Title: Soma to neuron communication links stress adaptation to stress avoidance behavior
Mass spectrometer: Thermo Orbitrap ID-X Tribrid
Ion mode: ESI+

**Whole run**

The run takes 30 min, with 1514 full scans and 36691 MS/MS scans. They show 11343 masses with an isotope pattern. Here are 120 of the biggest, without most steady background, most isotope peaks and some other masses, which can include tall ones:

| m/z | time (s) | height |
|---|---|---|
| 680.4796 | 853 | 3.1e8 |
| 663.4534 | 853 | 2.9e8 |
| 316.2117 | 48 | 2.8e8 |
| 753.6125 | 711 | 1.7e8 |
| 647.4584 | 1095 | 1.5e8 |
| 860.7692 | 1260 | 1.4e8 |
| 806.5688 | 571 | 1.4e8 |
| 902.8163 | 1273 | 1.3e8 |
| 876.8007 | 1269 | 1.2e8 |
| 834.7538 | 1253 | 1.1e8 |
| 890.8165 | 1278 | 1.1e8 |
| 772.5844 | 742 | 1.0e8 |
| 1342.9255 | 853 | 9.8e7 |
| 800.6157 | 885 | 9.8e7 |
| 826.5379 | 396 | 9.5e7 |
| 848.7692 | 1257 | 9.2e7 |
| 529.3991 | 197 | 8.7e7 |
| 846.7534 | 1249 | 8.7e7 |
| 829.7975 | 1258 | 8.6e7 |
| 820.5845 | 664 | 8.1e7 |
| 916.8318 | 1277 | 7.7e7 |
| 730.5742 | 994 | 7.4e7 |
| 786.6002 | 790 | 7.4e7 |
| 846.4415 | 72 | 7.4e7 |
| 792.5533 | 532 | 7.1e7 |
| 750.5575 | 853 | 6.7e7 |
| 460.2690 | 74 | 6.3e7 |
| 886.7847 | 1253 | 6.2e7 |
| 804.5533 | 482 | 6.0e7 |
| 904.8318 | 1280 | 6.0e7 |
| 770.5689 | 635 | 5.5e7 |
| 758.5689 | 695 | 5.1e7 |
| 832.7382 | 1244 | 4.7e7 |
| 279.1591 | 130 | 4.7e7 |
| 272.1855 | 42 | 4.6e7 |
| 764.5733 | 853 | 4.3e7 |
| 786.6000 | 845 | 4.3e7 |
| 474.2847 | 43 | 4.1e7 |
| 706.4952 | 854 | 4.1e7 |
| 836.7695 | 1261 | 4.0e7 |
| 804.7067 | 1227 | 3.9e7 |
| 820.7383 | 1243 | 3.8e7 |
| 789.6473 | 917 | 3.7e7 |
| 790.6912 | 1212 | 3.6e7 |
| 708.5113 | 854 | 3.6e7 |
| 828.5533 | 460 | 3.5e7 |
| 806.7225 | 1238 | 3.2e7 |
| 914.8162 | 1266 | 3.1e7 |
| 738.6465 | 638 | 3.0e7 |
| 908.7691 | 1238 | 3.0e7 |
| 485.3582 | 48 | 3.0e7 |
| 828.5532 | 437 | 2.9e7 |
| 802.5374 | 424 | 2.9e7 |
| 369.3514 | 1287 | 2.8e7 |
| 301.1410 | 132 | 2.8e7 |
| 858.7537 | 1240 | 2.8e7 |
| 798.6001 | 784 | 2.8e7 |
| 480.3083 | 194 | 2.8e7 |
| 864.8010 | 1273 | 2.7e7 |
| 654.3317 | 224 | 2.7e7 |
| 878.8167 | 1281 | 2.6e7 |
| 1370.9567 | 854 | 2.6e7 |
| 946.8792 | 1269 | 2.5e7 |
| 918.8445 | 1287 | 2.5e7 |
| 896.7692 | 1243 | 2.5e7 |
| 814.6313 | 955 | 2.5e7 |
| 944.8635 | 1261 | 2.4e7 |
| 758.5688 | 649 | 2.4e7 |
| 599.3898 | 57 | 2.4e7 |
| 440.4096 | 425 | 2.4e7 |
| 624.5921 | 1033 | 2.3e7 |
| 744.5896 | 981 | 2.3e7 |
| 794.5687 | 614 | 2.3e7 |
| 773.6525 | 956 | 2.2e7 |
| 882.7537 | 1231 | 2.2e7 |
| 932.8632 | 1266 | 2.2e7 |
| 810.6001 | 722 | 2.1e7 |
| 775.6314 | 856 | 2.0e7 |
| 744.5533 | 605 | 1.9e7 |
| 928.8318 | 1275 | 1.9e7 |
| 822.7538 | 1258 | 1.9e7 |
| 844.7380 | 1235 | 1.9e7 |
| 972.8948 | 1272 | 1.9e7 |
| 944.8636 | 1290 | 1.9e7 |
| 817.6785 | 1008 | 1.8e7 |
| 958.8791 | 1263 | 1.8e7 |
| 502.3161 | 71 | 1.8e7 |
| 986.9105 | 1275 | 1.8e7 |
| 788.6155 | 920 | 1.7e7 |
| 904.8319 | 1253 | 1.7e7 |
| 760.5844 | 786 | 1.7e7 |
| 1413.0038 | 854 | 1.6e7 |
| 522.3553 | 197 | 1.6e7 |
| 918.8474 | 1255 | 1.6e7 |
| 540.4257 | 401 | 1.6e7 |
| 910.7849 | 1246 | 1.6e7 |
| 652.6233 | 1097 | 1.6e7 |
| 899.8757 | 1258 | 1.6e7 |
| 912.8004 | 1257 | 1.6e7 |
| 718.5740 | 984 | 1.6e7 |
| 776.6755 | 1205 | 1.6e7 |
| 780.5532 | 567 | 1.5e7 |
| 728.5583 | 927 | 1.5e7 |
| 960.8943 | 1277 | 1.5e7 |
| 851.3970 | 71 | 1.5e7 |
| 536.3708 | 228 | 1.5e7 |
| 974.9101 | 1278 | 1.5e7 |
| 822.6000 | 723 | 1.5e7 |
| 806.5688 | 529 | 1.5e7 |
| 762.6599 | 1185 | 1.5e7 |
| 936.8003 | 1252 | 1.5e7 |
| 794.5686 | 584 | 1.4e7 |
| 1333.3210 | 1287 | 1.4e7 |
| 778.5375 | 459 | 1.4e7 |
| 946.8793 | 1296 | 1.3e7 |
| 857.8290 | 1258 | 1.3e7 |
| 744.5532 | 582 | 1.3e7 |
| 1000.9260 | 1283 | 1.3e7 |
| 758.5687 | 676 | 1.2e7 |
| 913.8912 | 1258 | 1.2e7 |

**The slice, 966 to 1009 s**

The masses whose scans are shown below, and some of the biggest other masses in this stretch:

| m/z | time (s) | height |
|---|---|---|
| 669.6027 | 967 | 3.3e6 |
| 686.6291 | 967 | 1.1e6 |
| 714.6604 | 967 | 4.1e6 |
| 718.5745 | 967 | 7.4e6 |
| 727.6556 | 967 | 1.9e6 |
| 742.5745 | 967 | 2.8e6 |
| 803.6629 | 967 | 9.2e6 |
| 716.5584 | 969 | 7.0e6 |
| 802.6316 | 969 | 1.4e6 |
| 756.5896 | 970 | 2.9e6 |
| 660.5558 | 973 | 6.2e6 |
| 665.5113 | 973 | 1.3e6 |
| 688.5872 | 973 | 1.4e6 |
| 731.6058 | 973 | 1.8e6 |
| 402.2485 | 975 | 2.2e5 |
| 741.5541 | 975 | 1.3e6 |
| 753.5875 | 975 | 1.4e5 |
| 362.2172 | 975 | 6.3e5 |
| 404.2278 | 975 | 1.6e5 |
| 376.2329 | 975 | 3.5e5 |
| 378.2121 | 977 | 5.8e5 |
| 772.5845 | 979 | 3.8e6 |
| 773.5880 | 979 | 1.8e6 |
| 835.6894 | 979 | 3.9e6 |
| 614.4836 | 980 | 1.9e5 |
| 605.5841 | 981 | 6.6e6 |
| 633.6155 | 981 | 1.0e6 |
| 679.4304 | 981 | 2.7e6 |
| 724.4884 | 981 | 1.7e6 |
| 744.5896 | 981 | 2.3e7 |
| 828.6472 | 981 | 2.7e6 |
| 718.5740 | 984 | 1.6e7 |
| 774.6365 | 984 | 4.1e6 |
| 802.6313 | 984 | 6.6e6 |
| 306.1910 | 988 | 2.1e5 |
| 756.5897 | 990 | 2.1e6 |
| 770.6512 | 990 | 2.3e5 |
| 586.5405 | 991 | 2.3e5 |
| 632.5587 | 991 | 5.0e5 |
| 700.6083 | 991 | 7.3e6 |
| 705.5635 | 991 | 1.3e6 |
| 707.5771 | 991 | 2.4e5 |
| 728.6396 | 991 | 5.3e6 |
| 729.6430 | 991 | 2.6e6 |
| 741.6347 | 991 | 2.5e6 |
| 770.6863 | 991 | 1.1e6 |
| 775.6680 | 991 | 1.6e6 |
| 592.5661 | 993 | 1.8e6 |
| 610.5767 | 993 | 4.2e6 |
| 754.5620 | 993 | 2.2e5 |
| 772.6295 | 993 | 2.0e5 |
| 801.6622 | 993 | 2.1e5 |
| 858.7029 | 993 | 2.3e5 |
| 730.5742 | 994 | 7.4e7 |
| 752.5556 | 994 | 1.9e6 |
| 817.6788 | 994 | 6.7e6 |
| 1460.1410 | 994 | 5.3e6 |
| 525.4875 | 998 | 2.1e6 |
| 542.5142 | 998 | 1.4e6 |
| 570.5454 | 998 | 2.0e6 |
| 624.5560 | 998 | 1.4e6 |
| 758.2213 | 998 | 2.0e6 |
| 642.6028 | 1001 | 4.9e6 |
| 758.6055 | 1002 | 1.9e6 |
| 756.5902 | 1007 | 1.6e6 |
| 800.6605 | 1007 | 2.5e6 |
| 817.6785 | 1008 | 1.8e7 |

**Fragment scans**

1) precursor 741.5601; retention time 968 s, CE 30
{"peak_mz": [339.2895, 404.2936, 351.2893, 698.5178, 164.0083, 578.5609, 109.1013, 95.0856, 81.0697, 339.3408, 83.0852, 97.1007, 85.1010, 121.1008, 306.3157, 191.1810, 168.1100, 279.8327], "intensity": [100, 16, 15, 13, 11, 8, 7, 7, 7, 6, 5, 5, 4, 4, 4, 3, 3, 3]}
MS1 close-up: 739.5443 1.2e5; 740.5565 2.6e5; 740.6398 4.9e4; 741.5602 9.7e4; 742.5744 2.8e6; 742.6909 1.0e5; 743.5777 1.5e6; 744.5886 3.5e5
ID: Probably PE O-35:1, C40H80NO7P, as [M+Na]+. What was isolated is the M+1 isotope of that ion.

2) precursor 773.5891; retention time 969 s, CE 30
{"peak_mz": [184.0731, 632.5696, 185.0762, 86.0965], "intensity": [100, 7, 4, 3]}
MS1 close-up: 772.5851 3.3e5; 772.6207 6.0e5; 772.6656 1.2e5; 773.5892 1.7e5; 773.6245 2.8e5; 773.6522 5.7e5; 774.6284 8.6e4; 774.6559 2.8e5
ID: The ion is C43H83NO8P+. Likely class: Glycerophospholipids. What was isolated is the M+1 isotope of that ion. The spectrum may be mixed.

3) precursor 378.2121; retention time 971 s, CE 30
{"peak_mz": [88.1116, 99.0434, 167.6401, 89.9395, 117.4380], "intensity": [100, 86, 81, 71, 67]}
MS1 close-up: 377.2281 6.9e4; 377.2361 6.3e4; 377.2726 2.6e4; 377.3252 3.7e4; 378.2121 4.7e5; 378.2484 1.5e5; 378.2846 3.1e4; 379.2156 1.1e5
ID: The ion is C17H32NO8+. A better scan would help confirm this. Much of the strong signal is not assigned to this ion.

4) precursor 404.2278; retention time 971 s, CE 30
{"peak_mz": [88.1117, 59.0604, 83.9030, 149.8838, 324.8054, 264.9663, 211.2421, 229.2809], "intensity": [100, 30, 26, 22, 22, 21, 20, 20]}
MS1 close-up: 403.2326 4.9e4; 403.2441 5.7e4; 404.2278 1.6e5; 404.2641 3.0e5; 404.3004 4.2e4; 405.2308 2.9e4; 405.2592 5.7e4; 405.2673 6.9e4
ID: Low-mass fragments fit 88.1117 C5H14N+, 59.0604 C2H7N2+. The spectrum may be mixed.

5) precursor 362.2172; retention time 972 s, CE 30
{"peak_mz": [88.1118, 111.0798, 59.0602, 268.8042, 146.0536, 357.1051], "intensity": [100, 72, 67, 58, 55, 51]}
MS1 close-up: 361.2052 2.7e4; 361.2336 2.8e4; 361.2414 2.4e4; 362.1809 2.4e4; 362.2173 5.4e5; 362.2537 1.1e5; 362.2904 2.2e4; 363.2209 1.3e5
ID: Ion formula probably C17H32NO7+. A better scan would help confirm this. Much of the strong signal is not assigned to this ion.

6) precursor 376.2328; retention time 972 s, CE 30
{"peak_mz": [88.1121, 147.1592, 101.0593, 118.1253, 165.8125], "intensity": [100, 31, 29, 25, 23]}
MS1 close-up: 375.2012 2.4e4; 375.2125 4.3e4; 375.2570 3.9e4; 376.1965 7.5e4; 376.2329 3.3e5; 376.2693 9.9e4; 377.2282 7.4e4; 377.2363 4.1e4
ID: Ion formula probably C18H34NO7+. A better scan would help confirm this.
Annotated peaks:
- 88.1121 = C5H14N+
- 101.0593 = C5H9O2+

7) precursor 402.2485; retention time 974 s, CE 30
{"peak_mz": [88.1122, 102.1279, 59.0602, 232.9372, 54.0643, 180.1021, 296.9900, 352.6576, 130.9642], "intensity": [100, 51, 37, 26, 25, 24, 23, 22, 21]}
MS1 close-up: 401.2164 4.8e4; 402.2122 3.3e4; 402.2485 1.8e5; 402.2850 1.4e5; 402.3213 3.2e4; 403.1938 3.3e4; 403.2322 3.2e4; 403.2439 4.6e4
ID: Low-mass fragments fit 102.1279 C6H16N+, 88.1122 C5H14N+, 59.0602 C2H7N2+. The spectrum may be mixed.

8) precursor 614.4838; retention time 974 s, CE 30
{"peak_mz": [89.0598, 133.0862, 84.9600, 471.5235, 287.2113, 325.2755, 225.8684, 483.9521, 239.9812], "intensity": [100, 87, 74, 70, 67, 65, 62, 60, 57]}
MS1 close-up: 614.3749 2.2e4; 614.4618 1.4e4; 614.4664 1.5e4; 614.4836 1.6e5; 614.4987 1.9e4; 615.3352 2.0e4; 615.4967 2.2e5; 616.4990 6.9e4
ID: Ion formula probably C31H68NO10+. Much of the strong signal is not assigned to this ion.

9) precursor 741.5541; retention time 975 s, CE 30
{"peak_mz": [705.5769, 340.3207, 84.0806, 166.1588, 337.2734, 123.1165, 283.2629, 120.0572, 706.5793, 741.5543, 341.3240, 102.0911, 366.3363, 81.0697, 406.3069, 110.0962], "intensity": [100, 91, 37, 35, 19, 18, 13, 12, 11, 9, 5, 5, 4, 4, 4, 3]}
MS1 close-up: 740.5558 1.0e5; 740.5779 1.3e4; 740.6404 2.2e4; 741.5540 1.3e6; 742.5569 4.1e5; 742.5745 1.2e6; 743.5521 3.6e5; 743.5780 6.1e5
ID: Mass differences fit HCl to 705.5769. Low-mass fragments fit 166.1588 C11H20N+, 123.1165 C9H15+, 84.0806 C5H10N+. Commonly read as 84.0806 (lysine or pipecolate immonium), though other structures fit.

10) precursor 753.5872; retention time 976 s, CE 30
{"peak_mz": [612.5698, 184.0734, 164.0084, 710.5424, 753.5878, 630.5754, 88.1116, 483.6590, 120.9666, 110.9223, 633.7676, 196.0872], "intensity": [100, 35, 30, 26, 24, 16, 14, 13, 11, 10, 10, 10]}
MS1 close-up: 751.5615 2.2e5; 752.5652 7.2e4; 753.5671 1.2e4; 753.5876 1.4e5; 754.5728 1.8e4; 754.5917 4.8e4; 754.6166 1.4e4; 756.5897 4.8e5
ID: The ion is C41H83N2NaO6P+. Likely class: Organic phosphoric acids and derivatives.
Annotated peaks:
- 88.1116 = C5H14N+
- 164.0084 = C2H8NNaO4P+
- 196.0872 = C14H12O+•
- 753.5878 = C41H83N2NaO6P+ (precursor)

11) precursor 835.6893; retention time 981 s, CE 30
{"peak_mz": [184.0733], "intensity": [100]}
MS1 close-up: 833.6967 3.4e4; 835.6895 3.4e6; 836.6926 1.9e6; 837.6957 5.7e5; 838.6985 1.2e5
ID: The ion is C46H96N2O8P+. Likely class: Glycerophospholipids.
Annotated peaks:
- 184.0733 = C5H15NO4P+

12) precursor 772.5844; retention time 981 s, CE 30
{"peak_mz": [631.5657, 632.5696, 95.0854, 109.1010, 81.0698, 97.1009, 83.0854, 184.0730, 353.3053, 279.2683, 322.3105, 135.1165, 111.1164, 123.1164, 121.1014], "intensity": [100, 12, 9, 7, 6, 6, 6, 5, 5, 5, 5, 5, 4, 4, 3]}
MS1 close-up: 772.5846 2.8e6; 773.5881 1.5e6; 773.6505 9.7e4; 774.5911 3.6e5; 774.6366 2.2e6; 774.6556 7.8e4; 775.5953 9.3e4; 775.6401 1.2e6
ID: PE 38:2, C43H82NO8P, [M+H]+; phosphatidylethanolamine by its class-specific fragments.
Annotated peaks:
- 81.0698 = C6H9+
- 83.0854 = C6H11+
- 95.0854 = C7H11+
- 97.1009 = C7H13+
- 109.1010 = C8H13+
- 135.1165 = C10H15+
- 279.2683 = C19H35O+
- 322.3105 = C21H40NO+
- 353.3053 = C22H41O3+
- 631.5657 = C41H75O4+

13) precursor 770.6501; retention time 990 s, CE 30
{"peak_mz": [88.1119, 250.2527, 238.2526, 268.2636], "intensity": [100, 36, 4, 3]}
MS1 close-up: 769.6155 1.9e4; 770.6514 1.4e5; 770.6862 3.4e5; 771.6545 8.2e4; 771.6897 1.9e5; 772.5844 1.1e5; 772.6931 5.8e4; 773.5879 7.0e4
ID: Probably HexCer 39:1;O2, C45H87NO8, as [M+H]+. The spectrum may be mixed.
Annotated peaks:
- 88.1119 = C5H14N+
- 250.2527 = C17H32N+

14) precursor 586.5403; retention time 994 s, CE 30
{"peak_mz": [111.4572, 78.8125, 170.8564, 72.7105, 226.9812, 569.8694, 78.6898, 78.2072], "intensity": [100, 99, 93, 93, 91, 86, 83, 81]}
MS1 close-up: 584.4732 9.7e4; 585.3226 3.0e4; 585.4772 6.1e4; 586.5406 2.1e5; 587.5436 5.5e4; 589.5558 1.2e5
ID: Ion formula probably C35H72NO5+. A better scan would help confirm this. Much of the strong signal is not assigned to this ion.

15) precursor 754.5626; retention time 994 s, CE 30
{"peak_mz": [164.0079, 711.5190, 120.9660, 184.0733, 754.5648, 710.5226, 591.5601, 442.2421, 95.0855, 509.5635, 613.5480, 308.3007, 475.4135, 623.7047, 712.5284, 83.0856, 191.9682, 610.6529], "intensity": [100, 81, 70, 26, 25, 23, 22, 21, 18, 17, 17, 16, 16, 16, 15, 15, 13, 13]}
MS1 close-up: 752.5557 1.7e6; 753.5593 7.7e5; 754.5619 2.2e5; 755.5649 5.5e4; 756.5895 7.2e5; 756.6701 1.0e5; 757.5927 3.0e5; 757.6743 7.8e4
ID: Low-mass fragments fit 95.0855 C7H11+, 83.0856 C6H11+.

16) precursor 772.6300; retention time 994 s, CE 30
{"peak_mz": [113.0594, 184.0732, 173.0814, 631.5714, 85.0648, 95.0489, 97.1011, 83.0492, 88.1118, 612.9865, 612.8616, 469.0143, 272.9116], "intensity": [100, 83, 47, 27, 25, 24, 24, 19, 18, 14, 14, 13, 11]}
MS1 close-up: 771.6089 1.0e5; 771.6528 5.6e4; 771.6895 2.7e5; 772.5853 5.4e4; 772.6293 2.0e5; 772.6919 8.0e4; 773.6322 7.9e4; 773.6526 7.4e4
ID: Low-mass fragments fit 173.0814 C9H9N4+, 113.0594 C6H9O2+, 97.1011 C7H13+, 95.0489 C6H7O+, 88.1118 C5H14N+, 85.0648 C5H9O+, 83.0492 C5H7O+. The spectrum may be mixed.

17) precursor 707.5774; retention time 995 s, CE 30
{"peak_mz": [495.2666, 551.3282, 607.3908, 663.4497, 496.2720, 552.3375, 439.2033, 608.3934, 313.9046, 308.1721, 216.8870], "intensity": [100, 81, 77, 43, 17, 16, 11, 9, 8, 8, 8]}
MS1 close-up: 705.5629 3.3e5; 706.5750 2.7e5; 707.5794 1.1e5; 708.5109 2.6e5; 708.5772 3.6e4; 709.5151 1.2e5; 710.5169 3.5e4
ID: Ion formula probably C39H81NO7P+. What was isolated is the M+1 isotope of that ion.

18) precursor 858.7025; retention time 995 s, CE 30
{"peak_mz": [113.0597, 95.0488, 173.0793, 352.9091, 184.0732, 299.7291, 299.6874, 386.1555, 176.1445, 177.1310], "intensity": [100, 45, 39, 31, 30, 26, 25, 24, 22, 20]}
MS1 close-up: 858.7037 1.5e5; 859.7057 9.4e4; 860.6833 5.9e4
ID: Low-mass fragments fit 113.0597 C6H9O2+, 95.0488 C6H7O+.

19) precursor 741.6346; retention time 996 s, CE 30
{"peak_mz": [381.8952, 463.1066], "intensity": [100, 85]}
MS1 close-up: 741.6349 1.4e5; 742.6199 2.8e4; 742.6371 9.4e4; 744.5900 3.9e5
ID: Ion formula probably C43H85N2O7+. This ion alone may not settle the call. Much of the strong signal is not assigned to this ion.

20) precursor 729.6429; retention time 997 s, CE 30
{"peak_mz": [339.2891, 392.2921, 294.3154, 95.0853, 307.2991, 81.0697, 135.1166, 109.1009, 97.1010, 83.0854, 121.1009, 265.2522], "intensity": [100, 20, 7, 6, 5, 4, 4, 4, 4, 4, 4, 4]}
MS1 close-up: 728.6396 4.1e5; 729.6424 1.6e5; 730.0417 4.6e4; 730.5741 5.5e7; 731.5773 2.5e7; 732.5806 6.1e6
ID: Ion formula probably C43H86NO7+. What was isolated is the M+1 isotope of that ion.

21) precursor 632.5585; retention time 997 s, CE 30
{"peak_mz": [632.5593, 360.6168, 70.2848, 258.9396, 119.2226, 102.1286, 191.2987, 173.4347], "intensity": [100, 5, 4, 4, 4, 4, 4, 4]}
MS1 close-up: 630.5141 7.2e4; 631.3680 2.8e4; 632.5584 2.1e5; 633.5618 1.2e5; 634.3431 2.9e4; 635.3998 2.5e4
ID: The ion is C38H75NNaO4+. This ion alone may not settle the call.

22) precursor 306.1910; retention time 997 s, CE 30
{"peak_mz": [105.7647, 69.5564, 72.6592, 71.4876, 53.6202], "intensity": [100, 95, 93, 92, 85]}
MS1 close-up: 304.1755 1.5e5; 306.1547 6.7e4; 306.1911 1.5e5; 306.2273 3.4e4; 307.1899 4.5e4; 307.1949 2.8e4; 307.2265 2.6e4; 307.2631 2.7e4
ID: Ion formula probably C14H28NO6+. A better scan would help confirm this. Much of the strong signal is not assigned to this ion.

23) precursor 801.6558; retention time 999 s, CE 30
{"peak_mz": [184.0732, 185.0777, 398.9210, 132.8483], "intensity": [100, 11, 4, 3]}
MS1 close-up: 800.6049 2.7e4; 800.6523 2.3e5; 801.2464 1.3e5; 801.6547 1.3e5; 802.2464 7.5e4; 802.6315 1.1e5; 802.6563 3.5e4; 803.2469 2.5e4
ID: Probably PC O-38:2, C46H90NO7P, as [M+H]+. What was isolated is the M+1 isotope of that ion. The spectrum may be mixed.

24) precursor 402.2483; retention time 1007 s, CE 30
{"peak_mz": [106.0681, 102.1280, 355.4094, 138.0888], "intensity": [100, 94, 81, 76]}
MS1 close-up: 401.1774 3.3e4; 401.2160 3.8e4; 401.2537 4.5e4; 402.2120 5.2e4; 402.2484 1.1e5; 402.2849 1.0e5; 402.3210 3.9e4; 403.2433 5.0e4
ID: Ion formula probably C20H36NO7+. This ion alone may not settle the call. Much of the strong signal is not assigned to this ion. The spectrum may be mixed.

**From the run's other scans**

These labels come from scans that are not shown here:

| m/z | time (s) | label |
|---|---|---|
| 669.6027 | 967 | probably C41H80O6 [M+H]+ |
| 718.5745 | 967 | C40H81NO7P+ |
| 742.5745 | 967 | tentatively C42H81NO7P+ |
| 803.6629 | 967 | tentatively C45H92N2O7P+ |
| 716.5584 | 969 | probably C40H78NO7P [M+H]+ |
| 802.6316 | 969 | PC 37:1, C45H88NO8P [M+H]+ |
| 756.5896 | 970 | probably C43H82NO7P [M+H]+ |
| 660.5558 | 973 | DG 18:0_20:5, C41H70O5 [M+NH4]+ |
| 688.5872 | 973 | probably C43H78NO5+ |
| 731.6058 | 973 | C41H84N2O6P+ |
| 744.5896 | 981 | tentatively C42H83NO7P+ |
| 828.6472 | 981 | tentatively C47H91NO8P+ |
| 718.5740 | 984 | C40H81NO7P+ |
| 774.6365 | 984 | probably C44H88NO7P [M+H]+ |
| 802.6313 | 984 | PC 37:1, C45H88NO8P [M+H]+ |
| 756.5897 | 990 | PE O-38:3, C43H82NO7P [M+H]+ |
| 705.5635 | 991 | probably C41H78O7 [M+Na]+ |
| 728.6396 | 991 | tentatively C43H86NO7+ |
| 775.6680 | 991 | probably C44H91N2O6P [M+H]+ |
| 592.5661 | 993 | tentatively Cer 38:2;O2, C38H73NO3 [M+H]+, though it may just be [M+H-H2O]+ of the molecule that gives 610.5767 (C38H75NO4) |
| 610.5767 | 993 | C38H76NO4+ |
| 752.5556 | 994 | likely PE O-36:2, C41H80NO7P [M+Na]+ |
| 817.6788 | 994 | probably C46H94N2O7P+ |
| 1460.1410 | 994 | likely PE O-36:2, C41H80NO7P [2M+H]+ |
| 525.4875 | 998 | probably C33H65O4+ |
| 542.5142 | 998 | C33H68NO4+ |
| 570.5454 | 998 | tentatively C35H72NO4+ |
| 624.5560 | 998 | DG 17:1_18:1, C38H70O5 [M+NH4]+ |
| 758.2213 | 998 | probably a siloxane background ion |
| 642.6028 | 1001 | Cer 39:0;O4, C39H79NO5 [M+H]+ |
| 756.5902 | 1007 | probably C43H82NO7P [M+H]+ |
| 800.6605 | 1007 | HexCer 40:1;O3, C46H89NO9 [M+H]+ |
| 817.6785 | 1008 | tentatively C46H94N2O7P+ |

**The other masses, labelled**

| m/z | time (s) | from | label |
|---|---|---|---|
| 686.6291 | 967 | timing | probably [M+NH4]+ of the molecule that gives 669.6027 (C41H80O6) |
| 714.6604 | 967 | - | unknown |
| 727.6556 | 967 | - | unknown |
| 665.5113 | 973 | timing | probably [M+Na]+ of the molecule that gives 660.5558 (DG 18:0_20:5) |
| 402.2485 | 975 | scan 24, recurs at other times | tentatively C20H36NO7+ (the spectrum may be mixed) (perhaps background, or a peak's tail) |
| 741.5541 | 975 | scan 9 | unknown |
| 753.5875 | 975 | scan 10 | C41H83N2NaO6P+ |
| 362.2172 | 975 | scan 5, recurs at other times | tentatively C17H32NO7+ (the spectrum may be mixed) (perhaps background, or a peak's tail) |
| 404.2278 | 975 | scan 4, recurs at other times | unknown (perhaps background, or a peak's tail) |
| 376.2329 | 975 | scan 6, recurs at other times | tentatively C18H34NO7+ (perhaps background, or a peak's tail) |
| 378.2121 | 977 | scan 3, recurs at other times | probably C17H32NO8+ (the spectrum may be mixed) (perhaps background, or a peak's tail) |
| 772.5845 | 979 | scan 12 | PE 38:2, C43H82NO8P [M+H]+ |
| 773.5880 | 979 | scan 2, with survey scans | probably an isotope peak of 772.5845 |
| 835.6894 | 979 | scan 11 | C46H96N2O8P+ |
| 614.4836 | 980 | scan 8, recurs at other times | tentatively C31H68NO10+ (the spectrum may be mixed) (perhaps background, or a peak's tail) |
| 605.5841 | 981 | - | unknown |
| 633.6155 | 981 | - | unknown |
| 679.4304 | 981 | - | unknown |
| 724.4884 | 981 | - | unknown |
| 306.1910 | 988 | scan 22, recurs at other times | tentatively C14H28NO6+ (the spectrum may be mixed) (perhaps background, or a peak's tail) |
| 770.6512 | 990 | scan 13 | likely HexCer 39:1;O2, C45H87NO8 [M+H]+ (the spectrum may be mixed) |
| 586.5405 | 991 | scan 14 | tentatively C35H72NO5+ (the spectrum may be mixed) |
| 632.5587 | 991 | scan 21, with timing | probably [M+Na]+ of the molecule that gives 610.5767 (C38H75NO4) |
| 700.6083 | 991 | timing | probably [M+NH4]+ of the molecule that gives 705.5635 (C41H78O7) |
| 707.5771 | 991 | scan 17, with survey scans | probably an isotope peak of 705.5635 |
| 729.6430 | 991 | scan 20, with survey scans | probably an isotope peak of 728.6396 |
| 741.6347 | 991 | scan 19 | tentatively C43H85N2O7+ (the spectrum may be mixed) |
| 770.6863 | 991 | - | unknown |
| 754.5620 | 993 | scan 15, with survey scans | probably an isotope peak of 752.5556 |
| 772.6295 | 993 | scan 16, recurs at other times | unknown (perhaps background, or a peak's tail) |
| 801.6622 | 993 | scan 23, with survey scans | probably an isotope peak of 800.6581 |
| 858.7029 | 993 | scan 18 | unknown |
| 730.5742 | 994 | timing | probably [M+H]+ of the molecule that gives 752.5556 (likely PE O-36:2) |
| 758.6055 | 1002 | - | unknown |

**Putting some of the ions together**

- At 967 s, 2 masses probably come from one molecule, C41H80O6: 669.6027 [M+H]+ and 686.6291 [M+NH4]+.
- At 973 s, 2 masses probably come from one molecule, DG 18:0_20:5 (C41H70O5): 660.5558 [M+NH4]+ and 665.5113 [M+Na]+.
- At 991 s, 2 masses probably come from one molecule, C41H78O7: 705.5635 [M+Na]+ and 700.6083 [M+NH4]+.
- At 993 s, 2 masses probably come from one molecule, C38H75NO4: 610.5767 [M+H]+ and 632.5587 [M+Na]+.
- At 994 s, 2 masses probably come from one molecule, likely PE O-36:2 (C41H80NO7P): 752.5556 [M+Na]+ and 730.5742 [M+H]+.